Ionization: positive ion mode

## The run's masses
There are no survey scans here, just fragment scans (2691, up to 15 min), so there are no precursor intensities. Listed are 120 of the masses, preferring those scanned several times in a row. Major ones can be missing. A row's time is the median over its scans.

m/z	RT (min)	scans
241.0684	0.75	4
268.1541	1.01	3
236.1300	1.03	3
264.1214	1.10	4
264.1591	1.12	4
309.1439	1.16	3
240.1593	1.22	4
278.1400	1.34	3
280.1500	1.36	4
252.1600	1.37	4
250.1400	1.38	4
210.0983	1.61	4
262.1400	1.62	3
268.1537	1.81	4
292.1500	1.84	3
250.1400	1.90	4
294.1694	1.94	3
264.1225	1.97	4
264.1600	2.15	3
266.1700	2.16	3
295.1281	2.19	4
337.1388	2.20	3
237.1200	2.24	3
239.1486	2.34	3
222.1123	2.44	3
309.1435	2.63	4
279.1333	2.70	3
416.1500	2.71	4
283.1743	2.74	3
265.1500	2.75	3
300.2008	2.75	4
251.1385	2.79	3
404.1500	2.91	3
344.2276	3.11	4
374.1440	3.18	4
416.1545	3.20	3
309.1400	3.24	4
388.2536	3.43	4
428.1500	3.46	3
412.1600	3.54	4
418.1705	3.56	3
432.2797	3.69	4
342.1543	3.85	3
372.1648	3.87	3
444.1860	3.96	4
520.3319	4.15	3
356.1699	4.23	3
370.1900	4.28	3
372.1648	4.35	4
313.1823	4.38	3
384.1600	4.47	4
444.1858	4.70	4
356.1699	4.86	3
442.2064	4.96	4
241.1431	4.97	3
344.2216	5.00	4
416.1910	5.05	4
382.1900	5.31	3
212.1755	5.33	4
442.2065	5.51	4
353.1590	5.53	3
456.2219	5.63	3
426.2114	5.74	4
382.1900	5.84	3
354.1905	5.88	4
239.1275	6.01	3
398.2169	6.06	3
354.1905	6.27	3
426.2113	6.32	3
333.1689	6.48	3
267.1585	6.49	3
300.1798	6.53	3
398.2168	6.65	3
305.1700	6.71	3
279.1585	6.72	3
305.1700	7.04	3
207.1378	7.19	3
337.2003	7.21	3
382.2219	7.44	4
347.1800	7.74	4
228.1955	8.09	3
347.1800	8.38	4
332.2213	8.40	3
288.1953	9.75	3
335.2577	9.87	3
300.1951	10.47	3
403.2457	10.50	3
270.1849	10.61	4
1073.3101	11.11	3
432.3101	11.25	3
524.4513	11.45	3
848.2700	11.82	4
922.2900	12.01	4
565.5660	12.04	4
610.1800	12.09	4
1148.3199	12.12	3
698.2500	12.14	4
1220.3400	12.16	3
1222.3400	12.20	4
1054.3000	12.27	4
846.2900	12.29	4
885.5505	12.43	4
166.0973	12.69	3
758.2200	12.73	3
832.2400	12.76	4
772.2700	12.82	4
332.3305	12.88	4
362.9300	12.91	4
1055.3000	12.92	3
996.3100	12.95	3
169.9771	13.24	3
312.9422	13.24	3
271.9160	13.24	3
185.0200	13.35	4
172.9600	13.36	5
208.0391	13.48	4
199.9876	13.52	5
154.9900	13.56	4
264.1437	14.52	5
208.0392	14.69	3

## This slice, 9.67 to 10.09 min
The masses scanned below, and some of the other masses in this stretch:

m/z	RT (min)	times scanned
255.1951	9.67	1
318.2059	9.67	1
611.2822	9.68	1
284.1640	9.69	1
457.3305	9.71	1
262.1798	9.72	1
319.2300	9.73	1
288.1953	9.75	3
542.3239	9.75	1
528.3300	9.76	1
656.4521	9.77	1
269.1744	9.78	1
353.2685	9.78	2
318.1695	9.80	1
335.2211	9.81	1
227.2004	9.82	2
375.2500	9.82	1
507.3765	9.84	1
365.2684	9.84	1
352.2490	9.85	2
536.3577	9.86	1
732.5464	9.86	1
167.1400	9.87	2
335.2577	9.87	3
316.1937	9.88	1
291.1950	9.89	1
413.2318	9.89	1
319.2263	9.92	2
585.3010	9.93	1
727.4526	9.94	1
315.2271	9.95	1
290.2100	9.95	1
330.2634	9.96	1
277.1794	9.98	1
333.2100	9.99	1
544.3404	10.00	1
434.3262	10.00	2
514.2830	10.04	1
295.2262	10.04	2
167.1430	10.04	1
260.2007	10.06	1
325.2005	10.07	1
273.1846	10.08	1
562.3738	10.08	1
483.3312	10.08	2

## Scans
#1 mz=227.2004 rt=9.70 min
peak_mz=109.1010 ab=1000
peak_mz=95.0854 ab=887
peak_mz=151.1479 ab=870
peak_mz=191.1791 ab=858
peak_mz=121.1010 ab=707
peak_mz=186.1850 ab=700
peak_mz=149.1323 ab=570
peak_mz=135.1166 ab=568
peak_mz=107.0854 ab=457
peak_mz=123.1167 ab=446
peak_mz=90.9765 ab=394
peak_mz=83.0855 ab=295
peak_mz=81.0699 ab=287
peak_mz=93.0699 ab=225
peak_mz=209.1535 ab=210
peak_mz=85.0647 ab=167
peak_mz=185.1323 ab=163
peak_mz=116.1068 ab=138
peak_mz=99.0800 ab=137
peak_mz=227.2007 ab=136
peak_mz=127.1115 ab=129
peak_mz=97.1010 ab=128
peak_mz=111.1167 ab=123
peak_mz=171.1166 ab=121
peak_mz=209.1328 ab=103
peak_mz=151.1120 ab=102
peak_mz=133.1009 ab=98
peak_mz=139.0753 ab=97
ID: C14H27O2+; most likely C14H26O2 as [M+H]+. No structure assigned. (p = 0.95).
Assigned peaks: 81.0699 C6H9+ (C8H18O2 lost); 83.0855 C6H11+ (C8H16O2 lost); 85.0647 C5H9O+ (C9H18O lost); 93.0699 C7H9+; 95.0854 C7H11+ (C7H16O2 lost); 97.1010 C7H13+ (C7H14O2 lost); 99.0800 C6H11O+ (C8H16O lost); 107.0854 C8H11+; 109.1010 C8H13+ (C6H14O2 lost); 111.1167 C8H15+ (C6H12O2 lost); 123.1167 C9H15+ (C5H12O2 lost); 127.1115 C8H15O+ (C6H12O lost); 149.1323 C11H17+; 151.1479 C11H19+ (C3H8O2 lost); 191.1791 C14H23+ (2 H2O lost); 227.2007 C14H27O2+ (precursor)

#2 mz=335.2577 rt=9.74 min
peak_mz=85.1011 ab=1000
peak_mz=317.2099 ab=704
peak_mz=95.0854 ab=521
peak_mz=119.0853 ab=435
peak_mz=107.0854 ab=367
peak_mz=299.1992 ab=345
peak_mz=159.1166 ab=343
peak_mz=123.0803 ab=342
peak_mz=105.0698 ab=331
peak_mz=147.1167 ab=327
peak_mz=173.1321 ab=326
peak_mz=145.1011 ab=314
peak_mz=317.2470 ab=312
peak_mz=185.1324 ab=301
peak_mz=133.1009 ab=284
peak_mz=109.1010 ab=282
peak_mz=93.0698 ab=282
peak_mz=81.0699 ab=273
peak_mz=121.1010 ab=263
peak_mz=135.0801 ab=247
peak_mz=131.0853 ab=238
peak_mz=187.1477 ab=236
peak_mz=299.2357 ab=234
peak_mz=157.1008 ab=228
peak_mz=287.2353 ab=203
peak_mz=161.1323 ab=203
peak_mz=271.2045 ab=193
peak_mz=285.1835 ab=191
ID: Ion formula C21H35O3+; adduct and structure open. (p = 1.00).
Assigned peaks: 81.0699 C6H9+; 85.1011 C6H13+; 93.0698 C7H9+; 95.0854 C7H11+; 105.0698 C8H9+; 107.0854 C8H11+; 109.1010 C8H13+; 119.0853 C9H11+; 123.0803 C8H11O+; 131.0853 C10H11+; 135.0801 C9H11O+; 147.1167 C11H15+ (C10H20O3 lost); 157.1008 C12H13+; 159.1166 C12H15+ (C9H20O3 lost); 161.1323 C12H17+ (C9H18O3 lost); 173.1321 C13H17+ (C8H18O3 lost); 187.1477 C14H19+ (C7H16O3 lost); 271.2045 C19H27O+; 287.2353 C20H31O+ (CH4O2 lost); 299.2357 C21H31O+ (2 H2O lost); 317.2470 C21H33O2+ (H2O lost)

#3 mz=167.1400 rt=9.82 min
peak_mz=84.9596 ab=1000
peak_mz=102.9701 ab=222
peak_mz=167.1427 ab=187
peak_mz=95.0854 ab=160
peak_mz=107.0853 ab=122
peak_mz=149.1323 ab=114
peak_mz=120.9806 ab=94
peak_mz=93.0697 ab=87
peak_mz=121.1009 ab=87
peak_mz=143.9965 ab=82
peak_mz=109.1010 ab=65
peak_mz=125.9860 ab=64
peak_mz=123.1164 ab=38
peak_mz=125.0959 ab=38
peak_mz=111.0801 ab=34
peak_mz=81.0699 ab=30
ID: Best ion formula, uncertain: C11H19O+. Much of the strong signal is not assigned to this ion.

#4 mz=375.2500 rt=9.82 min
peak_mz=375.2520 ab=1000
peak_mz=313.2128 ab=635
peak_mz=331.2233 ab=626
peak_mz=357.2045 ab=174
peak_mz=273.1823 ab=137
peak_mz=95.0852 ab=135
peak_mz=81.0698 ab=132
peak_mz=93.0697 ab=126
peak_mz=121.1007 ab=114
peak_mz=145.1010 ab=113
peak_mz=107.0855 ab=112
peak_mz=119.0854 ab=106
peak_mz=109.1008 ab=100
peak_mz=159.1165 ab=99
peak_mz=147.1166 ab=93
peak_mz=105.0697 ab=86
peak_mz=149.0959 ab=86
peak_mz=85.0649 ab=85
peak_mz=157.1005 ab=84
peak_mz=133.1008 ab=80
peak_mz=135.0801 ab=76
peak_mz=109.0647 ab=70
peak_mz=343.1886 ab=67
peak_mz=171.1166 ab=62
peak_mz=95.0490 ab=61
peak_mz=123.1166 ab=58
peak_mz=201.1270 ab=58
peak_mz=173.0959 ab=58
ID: C21H36NaO4+; most likely C21H36O4 as [M+Na]+. No structure assigned. This ion alone may not settle the call. (p = 0.82).
Assigned peaks: 81.0698 C6H9+; 85.0649 C5H9O+; 93.0697 C7H9+; 95.0490 C6H7O+; 95.0852 C7H11+; 105.0697 C8H9+; 107.0855 C8H11+; 109.0647 C7H9O+; 109.1008 C8H13+; 119.0854 C9H11+; 123.1166 C9H15+; 135.0801 C9H11O+; 147.1166 C11H15+; 149.0959 C10H13O+; 157.1005 C12H13+; 159.1165 C12H15+; 171.1166 C13H15+; 173.0959 C12H13O+; 201.1270 C14H17O+; 273.1823 C16H26NaO2+ (C5H10O2 lost); 313.2128 C19H30NaO2+ (C2H6O2 lost); 331.2233 C19H32NaO3+ (C2H4O lost); 375.2520 C21H36NaO4+ (precursor)

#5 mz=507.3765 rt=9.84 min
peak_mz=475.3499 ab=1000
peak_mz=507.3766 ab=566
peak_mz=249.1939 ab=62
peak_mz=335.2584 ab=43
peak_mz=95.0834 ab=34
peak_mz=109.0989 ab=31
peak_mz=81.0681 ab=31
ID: C27H52N2NaO5+; most likely C27H52N2O5 as [M+Na]+. No structure assigned. (p = 0.81).
Assigned peaks: 249.1939 C13H26N2NaO+; 335.2584 C21H35O3+; 475.3499 C26H48N2NaO4+ (CH4O lost); 507.3766 C27H52N2NaO5+ (precursor)

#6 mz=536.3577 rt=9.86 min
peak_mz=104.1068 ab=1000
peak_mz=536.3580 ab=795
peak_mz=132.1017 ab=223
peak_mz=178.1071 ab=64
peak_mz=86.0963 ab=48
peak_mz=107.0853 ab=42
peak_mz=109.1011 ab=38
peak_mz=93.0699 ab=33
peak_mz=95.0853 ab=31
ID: Ion formula C30H50NO7+; adduct and structure open. This scan alone may not settle the call. (p = 0.96).
Assigned peaks: 86.0963 C5H12N+; 104.1068 C5H14NO+; 107.0853 C8H11+; 132.1017 C6H14NO2+; 178.1071 C7H16NO4+; 536.3580 C30H50NO7+ (precursor)

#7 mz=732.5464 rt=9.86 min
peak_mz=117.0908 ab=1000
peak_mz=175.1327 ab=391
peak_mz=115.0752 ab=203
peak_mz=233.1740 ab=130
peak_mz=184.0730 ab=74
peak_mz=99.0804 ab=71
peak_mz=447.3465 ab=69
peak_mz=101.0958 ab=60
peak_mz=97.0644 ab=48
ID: Likely PPG (12), CC(O)COC(C)COC(C)COC(C)COC(C)COC(C)COC(C)COC(C)COC(C)COC(C)COC(C)COC(C)CO (C36H74O13, [M+NH4]+). (p = 0.89). Class: Organooxygen compounds.
Chance of each structure for C36H74O13 [M+NH4]+: PPG (12), CC(O)COC(C)COC(C)COC(C)COC(C)COC(C)COC(C)COC(C)COC(C)COC(C)COC(C)COC(C)CO: 89%; not listed: 11%
Assigned peaks: 97.0644 C6H9O+; 99.0804 C6H11O+; 101.0958 C6H13O+; 115.0752 C6H11O2+; 117.0908 C6H13O2+; 175.1327 C9H19O3+; 233.1740 C12H25O4+

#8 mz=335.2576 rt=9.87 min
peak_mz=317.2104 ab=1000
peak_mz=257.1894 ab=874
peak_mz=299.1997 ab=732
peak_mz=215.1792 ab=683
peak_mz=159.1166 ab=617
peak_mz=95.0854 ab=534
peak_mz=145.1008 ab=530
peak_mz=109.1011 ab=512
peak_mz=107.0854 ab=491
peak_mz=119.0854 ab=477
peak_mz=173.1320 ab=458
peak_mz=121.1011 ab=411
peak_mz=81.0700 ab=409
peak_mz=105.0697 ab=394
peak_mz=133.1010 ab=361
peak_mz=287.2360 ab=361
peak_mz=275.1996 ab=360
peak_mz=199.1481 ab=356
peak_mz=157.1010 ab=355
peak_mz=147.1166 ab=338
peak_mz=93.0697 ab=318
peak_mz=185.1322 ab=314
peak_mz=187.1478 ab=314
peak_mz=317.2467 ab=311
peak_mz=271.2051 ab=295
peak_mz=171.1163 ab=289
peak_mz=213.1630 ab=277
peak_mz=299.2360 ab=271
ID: Ion formula C21H35O3+; adduct and structure open. (p = 1.00).
Assigned peaks: 81.0700 C6H9+; 93.0697 C7H9+; 95.0854 C7H11+; 105.0697 C8H9+; 107.0854 C8H11+; 109.1011 C8H13+; 119.0854 C9H11+; 147.1166 C11H15+ (C10H20O3 lost); 157.1010 C12H13+; 159.1166 C12H15+ (C9H20O3 lost); 171.1163 C13H15+; 173.1320 C13H17+ (C8H18O3 lost); 187.1478 C14H19+ (C7H16O3 lost); 215.1792 C16H23+ (C5H12O3 lost); 257.1894 C18H25O+; 271.2051 C19H27O+; 275.1996 C18H27O2+ (C3H8O lost); 287.2360 C20H31O+ (CH4O2 lost); 299.2360 C21H31O+ (2 H2O lost); 317.2467 C21H33O2+ (H2O lost)

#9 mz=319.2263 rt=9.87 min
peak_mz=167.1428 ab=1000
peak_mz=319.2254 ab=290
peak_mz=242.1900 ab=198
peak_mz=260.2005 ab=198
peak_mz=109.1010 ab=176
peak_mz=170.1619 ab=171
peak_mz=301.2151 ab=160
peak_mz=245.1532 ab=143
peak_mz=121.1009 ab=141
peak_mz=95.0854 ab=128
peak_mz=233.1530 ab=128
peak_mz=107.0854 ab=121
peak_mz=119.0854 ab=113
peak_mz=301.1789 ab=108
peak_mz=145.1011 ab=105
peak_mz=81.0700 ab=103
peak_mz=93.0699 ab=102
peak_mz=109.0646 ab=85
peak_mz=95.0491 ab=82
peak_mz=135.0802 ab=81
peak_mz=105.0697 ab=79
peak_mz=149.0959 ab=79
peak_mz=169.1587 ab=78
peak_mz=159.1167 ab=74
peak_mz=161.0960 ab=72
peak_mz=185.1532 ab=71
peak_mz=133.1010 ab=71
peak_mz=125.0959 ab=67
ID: Ion formula C20H31O3+; adduct and structure open. (p = 1.00).
Assigned peaks: 81.0700 C6H9+; 93.0699 C7H9+; 95.0491 C6H7O+; 95.0854 C7H11+; 105.0697 C8H9+; 107.0854 C8H11+; 109.0646 C7H9O+; 109.1010 C8H13+; 119.0854 C9H11+; 125.0959 C8H13O+ (C12H18O2 lost); 135.0802 C9H11O+ (C11H20O2 lost); 149.0959 C10H13O+ (C10H18O2 lost); 159.1167 C12H15+ (C8H16O3 lost); 161.0960 C11H13O+ (C9H18O2 lost); 167.1428 C11H19O+ (C9H12O2 lost); 169.1587 C11H21O+ (C9H10O2 lost); 185.1532 C11H21O2+ (C9H10O lost); 233.1530 C15H21O2+ (C5H10O lost); 245.1532 C16H21O2+ (C4H10O lost); 301.2151 C20H29O2+ (H2O lost); 319.2254 C20H31O3+ (precursor)

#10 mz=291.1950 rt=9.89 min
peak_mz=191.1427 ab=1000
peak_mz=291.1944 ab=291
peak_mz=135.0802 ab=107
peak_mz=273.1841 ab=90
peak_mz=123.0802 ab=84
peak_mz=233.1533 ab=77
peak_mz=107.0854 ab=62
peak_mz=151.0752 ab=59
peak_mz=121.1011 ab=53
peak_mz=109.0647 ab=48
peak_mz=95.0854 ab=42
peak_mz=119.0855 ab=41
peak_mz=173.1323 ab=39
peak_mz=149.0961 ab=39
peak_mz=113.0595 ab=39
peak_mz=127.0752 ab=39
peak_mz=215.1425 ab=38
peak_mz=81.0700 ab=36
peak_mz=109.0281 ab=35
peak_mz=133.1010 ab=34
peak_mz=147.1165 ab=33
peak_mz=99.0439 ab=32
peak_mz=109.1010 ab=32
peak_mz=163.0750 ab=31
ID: Ion formula C18H27O3+; adduct and structure open. (p = 1.00).
Assigned peaks: 95.0854 C7H11+ (C11H16O3 lost); 107.0854 C8H11+ (C10H16O3 lost); 109.0647 C7H9O+ (C11H18O2 lost); 119.0855 C9H11+ (C9H16O3 lost); 123.0802 C8H11O+ (C10H16O2 lost); 135.0802 C9H11O+ (C9H16O2 lost); 151.0752 C9H11O2+ (C9H16O lost); 191.1427 C13H19O+ (C5H8O2 lost); 233.1533 C15H21O2+ (C3H6O lost); 273.1841 C18H25O2+ (H2O lost); 291.1944 C18H27O3+ (precursor)

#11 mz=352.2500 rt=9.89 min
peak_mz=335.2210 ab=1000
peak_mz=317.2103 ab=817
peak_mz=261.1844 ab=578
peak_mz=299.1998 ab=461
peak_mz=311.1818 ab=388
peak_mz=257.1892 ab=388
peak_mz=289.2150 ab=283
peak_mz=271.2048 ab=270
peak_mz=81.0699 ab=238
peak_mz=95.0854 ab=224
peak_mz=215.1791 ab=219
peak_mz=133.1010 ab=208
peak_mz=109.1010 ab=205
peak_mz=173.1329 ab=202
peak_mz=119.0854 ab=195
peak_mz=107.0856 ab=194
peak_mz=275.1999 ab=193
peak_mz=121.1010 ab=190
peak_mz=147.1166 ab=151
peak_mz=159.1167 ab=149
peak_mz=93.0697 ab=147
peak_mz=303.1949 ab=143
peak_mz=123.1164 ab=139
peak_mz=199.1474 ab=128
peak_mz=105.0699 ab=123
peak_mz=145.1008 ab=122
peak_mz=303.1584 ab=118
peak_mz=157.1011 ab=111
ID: C20H34NO4+; most likely C20H30O4 as [M+NH4]+. No structure assigned. (p = 0.94).
Assigned peaks: 81.0699 C6H9+; 93.0697 C7H9+; 95.0854 C7H11+; 105.0699 C8H9+; 107.0856 C8H11+; 109.1010 C8H13+; 119.0854 C9H11+; 123.1164 C9H15+; 147.1166 C11H15+; 157.1011 C12H13+; 159.1167 C12H15+ (C8H19NO4 lost); 173.1329 C13H17+ (C7H17NO4 lost); 215.1791 C16H23+ (C4H11NO4 lost); 257.1892 C18H25O+; 261.1844 C17H25O2+ (C3H9NO2 lost); 271.2048 C19H27O+; 275.1999 C18H27O2+ (C2H7NO2 lost); 289.2150 C19H29O2+ (CH5NO2 lost); 299.1998 C20H27O2+ (2 H2O + NH3 lost); 303.1949 C19H27O3+; 317.2103 C20H29O3+ (H2O + NH3 lost); 335.2210 C20H31O4+ (NH3 lost)

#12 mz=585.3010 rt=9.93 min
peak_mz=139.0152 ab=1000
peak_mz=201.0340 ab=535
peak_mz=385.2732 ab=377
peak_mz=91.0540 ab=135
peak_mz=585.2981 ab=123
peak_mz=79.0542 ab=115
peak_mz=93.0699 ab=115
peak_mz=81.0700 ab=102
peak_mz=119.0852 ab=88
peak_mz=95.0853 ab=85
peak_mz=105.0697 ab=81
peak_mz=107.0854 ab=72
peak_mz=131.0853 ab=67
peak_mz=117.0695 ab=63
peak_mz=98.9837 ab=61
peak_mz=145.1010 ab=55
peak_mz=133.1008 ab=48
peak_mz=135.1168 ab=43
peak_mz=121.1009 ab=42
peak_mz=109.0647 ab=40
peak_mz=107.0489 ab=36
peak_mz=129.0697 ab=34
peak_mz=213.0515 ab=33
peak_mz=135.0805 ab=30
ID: Small ions: 131.0853 C10H11+, 119.0852 C9H11+, 117.0695 C9H9+, 107.0854 C8H11+, 105.0697 C8H9+, 95.0853 C7H11+, 93.0699 C7H9+, 91.0540 C7H7+, 81.0700 C6H9+, 79.0542 C6H7+.

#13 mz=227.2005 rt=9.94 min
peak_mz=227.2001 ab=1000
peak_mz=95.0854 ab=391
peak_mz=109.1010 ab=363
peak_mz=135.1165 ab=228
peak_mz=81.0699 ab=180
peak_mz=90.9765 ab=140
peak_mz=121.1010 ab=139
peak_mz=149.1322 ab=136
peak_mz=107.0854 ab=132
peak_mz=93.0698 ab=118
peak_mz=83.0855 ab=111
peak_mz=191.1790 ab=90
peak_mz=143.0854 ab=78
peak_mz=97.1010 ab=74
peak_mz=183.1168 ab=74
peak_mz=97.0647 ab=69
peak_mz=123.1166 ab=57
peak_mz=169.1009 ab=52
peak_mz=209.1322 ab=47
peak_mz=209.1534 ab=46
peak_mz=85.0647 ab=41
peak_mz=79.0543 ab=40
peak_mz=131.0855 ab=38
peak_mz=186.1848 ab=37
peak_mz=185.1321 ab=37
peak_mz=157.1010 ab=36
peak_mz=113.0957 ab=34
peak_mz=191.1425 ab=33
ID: C14H27O2+; most likely C14H26O2 as [M+H]+. No structure assigned. (p = 0.91).
Chance of each structure for C14H26O2 [M+H]+: 14-hydroxytetradec-9-en-2-one, CC(=O)CCCCCCC=CCCCCO: 12%; not listed: 88%
Assigned peaks: 79.0543 C6H7+; 81.0699 C6H9+ (C8H18O2 lost); 83.0855 C6H11+ (C8H16O2 lost); 85.0647 C5H9O+ (C9H18O lost); 93.0698 C7H9+; 95.0854 C7H11+ (C7H16O2 lost); 97.0647 C6H9O+ (C8H18O lost); 97.1010 C7H13+ (C7H14O2 lost); 107.0854 C8H11+; 109.1010 C8H13+ (C6H14O2 lost); 113.0957 C7H13O+ (C7H14O lost); 123.1166 C9H15+ (C5H12O2 lost); 149.1322 C11H17+; 191.1790 C14H23+ (2 H2O lost); 227.2001 C14H27O2+ (precursor)

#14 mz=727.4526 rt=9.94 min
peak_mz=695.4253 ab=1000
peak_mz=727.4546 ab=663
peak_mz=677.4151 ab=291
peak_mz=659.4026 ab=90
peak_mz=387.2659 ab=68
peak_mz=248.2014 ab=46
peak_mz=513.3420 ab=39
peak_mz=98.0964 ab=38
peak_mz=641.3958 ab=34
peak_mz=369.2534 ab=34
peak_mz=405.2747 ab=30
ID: Losses from the precursor: CH4O to 695.4253. Formula candidates: C41H63N2O9+, score 0.12.

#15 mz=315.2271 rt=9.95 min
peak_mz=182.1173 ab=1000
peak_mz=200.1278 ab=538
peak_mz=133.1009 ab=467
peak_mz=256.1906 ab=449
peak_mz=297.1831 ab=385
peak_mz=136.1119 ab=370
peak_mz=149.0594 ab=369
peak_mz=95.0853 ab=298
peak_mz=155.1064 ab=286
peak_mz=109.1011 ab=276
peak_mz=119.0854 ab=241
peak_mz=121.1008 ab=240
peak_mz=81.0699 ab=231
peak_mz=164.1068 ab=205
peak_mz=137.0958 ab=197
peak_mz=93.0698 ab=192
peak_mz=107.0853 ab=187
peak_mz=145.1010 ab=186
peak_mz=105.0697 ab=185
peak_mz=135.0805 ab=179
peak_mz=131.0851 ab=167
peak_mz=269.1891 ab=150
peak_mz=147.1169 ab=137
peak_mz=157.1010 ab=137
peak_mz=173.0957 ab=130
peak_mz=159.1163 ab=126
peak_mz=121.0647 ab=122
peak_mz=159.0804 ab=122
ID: C16H31N2O4+; most likely C16H27NO4 as [M+NH4]+. No structure assigned. This scan alone may not settle the call. (p = 0.79).
Assigned peaks: 81.0699 C6H9+; 93.0698 C7H9+; 95.0853 C7H11+; 105.0697 C8H9+; 107.0853 C8H11+; 109.1011 C8H13+; 119.0854 C9H11+; 121.0647 C8H9O+; 131.0851 C10H11+; 135.0805 C9H11O+; 136.1119 C9H14N+ (C7H17NO4 lost); 137.0958 C9H13O+ (C7H18N2O3 lost); 147.1169 C11H15+; 149.0594 C9H9O2+; 155.1064 C9H15O2+ (C7H16N2O2 lost); 157.1010 C12H13+; 159.0804 C11H11O+; 159.1163 C12H15+; 164.1068 C10H14NO+; 173.0957 C12H13O+; 182.1173 C10H16NO2+ (C6H15NO2 lost); 200.1278 C10H18NO3+ (C6H13NO lost); 256.1906 C14H26NO3+ (C2H5NO lost)

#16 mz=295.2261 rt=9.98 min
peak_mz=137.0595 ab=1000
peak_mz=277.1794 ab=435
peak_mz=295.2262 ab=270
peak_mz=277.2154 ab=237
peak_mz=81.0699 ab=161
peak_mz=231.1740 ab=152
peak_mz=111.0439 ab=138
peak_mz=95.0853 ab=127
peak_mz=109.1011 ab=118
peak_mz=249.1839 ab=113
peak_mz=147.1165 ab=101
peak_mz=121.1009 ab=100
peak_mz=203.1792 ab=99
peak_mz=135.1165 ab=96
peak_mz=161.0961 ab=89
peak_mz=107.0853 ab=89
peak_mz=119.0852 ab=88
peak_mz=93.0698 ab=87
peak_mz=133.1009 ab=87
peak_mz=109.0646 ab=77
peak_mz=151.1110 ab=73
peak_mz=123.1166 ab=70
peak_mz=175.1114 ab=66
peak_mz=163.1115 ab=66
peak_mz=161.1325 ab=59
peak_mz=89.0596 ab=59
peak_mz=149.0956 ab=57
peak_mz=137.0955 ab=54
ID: Ion formula C18H31O3+; adduct and structure open. (p = 1.00).
Assigned peaks: 81.0699 C6H9+; 93.0698 C7H9+; 95.0853 C7H11+; 107.0853 C8H11+ (C10H20O3 lost); 109.0646 C7H9O+ (C11H22O2 lost); 109.1011 C8H13+ (C10H18O3 lost); 111.0439 C6H7O2+ (C12H24O lost); 119.0852 C9H11+ (C9H20O3 lost); 123.1166 C9H15+ (C9H16O3 lost); 135.1165 C10H15+ (C8H16O3 lost); 137.0595 C8H9O2+ (C10H22O lost); 137.0955 C9H13O+ (C9H18O2 lost); 147.1165 C11H15+ (C7H16O3 lost); 149.0956 C10H13O+ (C8H18O2 lost); 151.1110 C10H15O+ (C8H16O2 lost); 161.0961 C11H13O+; 161.1325 C12H17+ (C6H14O3 lost); 163.1115 C11H15O+ (C7H16O2 lost); 203.1792 C15H23+ (C3H8O3 lost); 231.1740 C16H23O+; 249.1839 C16H25O2+ (C2H6O lost); 277.2154 C18H29O2+ (H2O lost); 295.2262 C18H31O3+ (precursor)

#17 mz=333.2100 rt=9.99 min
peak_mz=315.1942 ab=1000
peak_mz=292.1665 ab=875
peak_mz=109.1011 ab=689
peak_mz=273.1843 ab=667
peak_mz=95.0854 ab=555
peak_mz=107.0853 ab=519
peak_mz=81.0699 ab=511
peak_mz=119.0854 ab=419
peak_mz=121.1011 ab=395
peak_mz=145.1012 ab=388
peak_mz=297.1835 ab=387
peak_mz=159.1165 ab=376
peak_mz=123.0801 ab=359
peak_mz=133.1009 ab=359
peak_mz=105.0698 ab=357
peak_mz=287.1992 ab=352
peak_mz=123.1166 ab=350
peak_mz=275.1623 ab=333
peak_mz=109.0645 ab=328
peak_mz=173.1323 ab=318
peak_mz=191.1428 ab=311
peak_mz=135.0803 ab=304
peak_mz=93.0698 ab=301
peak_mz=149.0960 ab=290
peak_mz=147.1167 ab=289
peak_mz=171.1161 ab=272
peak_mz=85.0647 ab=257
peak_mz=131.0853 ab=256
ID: Small ions: 173.1323 C13H17+, 171.1161 C13H15+, 159.1165 C12H15+, 147.1167 C11H15+, 131.0853 C10H11+, 123.1166 C9H15+, 123.0801 C8H11O+, 119.0854 C9H11+, 109.1011 C8H13+, 109.0645 C7H9O+, 107.0853 C8H11+, 105.0698 C8H9+, 95.0854 C7H11+, 93.0698 C7H9+, 85.0647 C5H9O+, 81.0699 C6H9+.

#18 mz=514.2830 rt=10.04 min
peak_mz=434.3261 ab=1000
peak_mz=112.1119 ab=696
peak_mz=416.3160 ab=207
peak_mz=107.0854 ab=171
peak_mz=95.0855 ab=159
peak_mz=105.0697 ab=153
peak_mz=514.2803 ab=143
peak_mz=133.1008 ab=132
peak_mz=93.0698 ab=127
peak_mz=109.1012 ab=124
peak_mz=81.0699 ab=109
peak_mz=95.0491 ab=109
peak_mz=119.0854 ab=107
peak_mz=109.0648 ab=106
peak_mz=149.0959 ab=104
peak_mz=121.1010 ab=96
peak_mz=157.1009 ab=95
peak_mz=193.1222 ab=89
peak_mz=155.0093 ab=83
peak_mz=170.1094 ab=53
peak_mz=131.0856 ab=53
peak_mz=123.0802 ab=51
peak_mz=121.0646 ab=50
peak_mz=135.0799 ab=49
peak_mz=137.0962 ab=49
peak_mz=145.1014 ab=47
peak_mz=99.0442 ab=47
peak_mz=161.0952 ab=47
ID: Losses from the precursor: SO3 to 434.3261. Formula candidates: C26H44NO7S+, score 0.83. If C26H44NO7S+: peaks explained: 434.3261 C26H44NO4+, 416.3160 C26H42NO3+, 193.1222 C12H17O2+, 161.0952 C11H13O+, 157.1009 C12H13+, 149.0959 C10H13O+, 137.0962 C9H13O+, 135.0799 C9H11O+, 131.0856 C10H11+, 123.0802 C8H11O+, 121.0646 C8H9O+, 119.0854 C9H11+, 112.1119 C7H14N+, 109.1012 C8H13+, 109.0648 C7H9O+, 107.0854 C8H11+, 105.0697 C8H9+, 99.0442 C5H7O2+, 95.0855 C7H11+, 95.0491 C6H7O+, 93.0698 C7H9+, 81.0699 C6H9+.

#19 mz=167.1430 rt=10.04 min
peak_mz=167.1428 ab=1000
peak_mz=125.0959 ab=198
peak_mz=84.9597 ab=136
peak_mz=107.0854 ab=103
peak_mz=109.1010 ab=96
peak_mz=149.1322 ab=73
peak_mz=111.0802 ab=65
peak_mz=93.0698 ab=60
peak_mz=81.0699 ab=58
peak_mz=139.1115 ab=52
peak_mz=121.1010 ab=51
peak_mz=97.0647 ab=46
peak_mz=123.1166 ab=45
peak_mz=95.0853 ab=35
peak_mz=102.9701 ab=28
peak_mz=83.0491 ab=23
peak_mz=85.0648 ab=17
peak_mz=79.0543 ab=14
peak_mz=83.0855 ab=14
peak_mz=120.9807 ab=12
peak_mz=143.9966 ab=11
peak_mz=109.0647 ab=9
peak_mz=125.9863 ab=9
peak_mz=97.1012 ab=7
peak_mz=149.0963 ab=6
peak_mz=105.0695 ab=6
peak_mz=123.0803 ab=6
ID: Ion formula C11H19O+; adduct and structure open. (p = 1.00).
Assigned peaks: 79.0543 C6H7+ (C5H12O lost); 81.0699 C6H9+ (C5H10O lost); 83.0491 C5H7O+ (C6H12 lost); 83.0855 C6H11+ (C5H8O lost); 85.0648 C5H9O+ (C6H10 lost); 93.0698 C7H9+ (C4H10O lost); 95.0853 C7H11+ (C4H8O lost); 97.0647 C6H9O+ (C5H10 lost); 107.0854 C8H11+ (C3H8O lost); 109.0647 C7H9O+ (C4H10 lost); 109.1010 C8H13+ (C3H6O lost); 111.0802 C7H11O+ (C4H8 lost); 123.1166 C9H15+ (C2H4O lost); 125.0959 C8H13O+ (C3H6 lost); 139.1115 C9H15O+ (C2H4 lost); 149.1322 C11H17+ (H2O lost); 167.1428 C11H19O+ (precursor)

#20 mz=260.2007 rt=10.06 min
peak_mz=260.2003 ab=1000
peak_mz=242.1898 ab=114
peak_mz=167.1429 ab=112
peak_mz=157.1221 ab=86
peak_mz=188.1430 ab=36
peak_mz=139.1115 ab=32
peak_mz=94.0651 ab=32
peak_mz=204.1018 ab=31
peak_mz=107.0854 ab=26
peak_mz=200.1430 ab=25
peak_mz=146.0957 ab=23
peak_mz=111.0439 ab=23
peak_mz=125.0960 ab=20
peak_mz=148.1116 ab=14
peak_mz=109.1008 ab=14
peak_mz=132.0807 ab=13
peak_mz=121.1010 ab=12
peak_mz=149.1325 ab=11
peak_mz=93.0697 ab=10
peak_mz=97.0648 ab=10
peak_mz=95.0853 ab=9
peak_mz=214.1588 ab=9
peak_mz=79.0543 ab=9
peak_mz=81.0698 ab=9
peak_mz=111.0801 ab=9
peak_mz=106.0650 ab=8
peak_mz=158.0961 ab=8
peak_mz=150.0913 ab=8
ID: Ion formula C17H26NO+; adduct and structure open. (p = 0.97).
Assigned peaks: 79.0543 C6H7+ (C11H19NO lost); 81.0698 C6H9+ (C11H17NO lost); 93.0697 C7H9+ (C10H17NO lost); 94.0651 C6H8N+ (C11H18O lost); 95.0853 C7H11+ (C10H15NO lost); 97.0648 C6H9O+ (C11H17N lost); 106.0650 C7H8N+ (C10H18O lost); 107.0854 C8H11+ (C9H15NO lost); 109.1008 C8H13+ (C9H13NO lost); 111.0801 C7H11O+ (C10H15N lost); 125.0960 C8H13O+ (C9H13N lost); 132.0807 C9H10N+ (C8H16O lost); 139.1115 C9H15O+ (C8H11N lost); 146.0957 C10H12N+ (C7H14O lost); 148.1116 C10H14N+ (C7H12O lost); 149.1325 C11H17+ (C6H9NO lost); 150.0913 C9H12NO+ (C8H14 lost); 158.0961 C11H12N+ (C6H14O lost); 167.1429 C11H19O+ (C6H7N lost); 188.1430 C13H18N+ (C4H8O lost); 200.1430 C14H18N+ (C3H8O lost); 214.1588 C15H20N+ (C2H6O lost); 242.1898 C17H24N+ (H2O lost); 260.2003 C17H26NO+ (precursor)

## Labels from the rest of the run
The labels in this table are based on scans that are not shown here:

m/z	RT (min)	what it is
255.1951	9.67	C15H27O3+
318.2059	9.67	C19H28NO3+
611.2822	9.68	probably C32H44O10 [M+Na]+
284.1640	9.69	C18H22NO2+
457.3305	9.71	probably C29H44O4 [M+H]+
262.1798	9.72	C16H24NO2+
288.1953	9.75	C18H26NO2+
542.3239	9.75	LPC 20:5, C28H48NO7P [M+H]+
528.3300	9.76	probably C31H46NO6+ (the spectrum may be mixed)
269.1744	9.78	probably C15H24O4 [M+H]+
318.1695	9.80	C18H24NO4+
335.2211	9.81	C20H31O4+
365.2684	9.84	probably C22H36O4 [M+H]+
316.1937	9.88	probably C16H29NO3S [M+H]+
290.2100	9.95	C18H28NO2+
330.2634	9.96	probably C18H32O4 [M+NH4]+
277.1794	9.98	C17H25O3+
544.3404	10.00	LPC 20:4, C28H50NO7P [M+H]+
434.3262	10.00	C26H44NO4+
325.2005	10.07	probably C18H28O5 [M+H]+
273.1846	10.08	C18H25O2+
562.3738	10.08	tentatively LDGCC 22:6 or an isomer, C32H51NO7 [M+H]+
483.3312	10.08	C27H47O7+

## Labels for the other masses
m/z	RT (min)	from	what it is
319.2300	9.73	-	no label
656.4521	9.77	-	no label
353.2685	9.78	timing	probably [M+H]+ of the molecule that gives 375.2500 (C21H36O4)
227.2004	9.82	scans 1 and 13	probably C14H26O2 [M+H]+
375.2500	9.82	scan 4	probably C21H36O4 [M+Na]+
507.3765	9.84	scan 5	probably C27H52N2O5 [M+Na]+
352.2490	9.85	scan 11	probably C20H30O4 [M+NH4]+
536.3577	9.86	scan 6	probably C30H50NO7+
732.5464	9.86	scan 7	likely PPG (12), C36H74O13 [M+NH4]+, usually a lab contaminant
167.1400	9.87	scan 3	tentatively C11H19O+ (the spectrum may be mixed)
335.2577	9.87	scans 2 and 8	C21H35O3+
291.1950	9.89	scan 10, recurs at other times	C18H27O3+ (perhaps background, or a peak's tail)
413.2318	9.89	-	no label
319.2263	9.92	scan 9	C20H31O3+
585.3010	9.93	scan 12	no label
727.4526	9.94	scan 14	no label
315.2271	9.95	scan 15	probably C16H27NO4 [M+NH4]+
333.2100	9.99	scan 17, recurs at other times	no label (perhaps background, or a peak's tail)
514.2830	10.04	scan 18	no label
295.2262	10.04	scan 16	C18H31O3+
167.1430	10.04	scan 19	C11H19O+
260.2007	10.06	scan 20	C17H26NO+

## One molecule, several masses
- At 9.82 min, 2 masses probably come from one molecule, C21H36O4: 375.2500 [M+Na]+ and 353.2685 [M+H]+.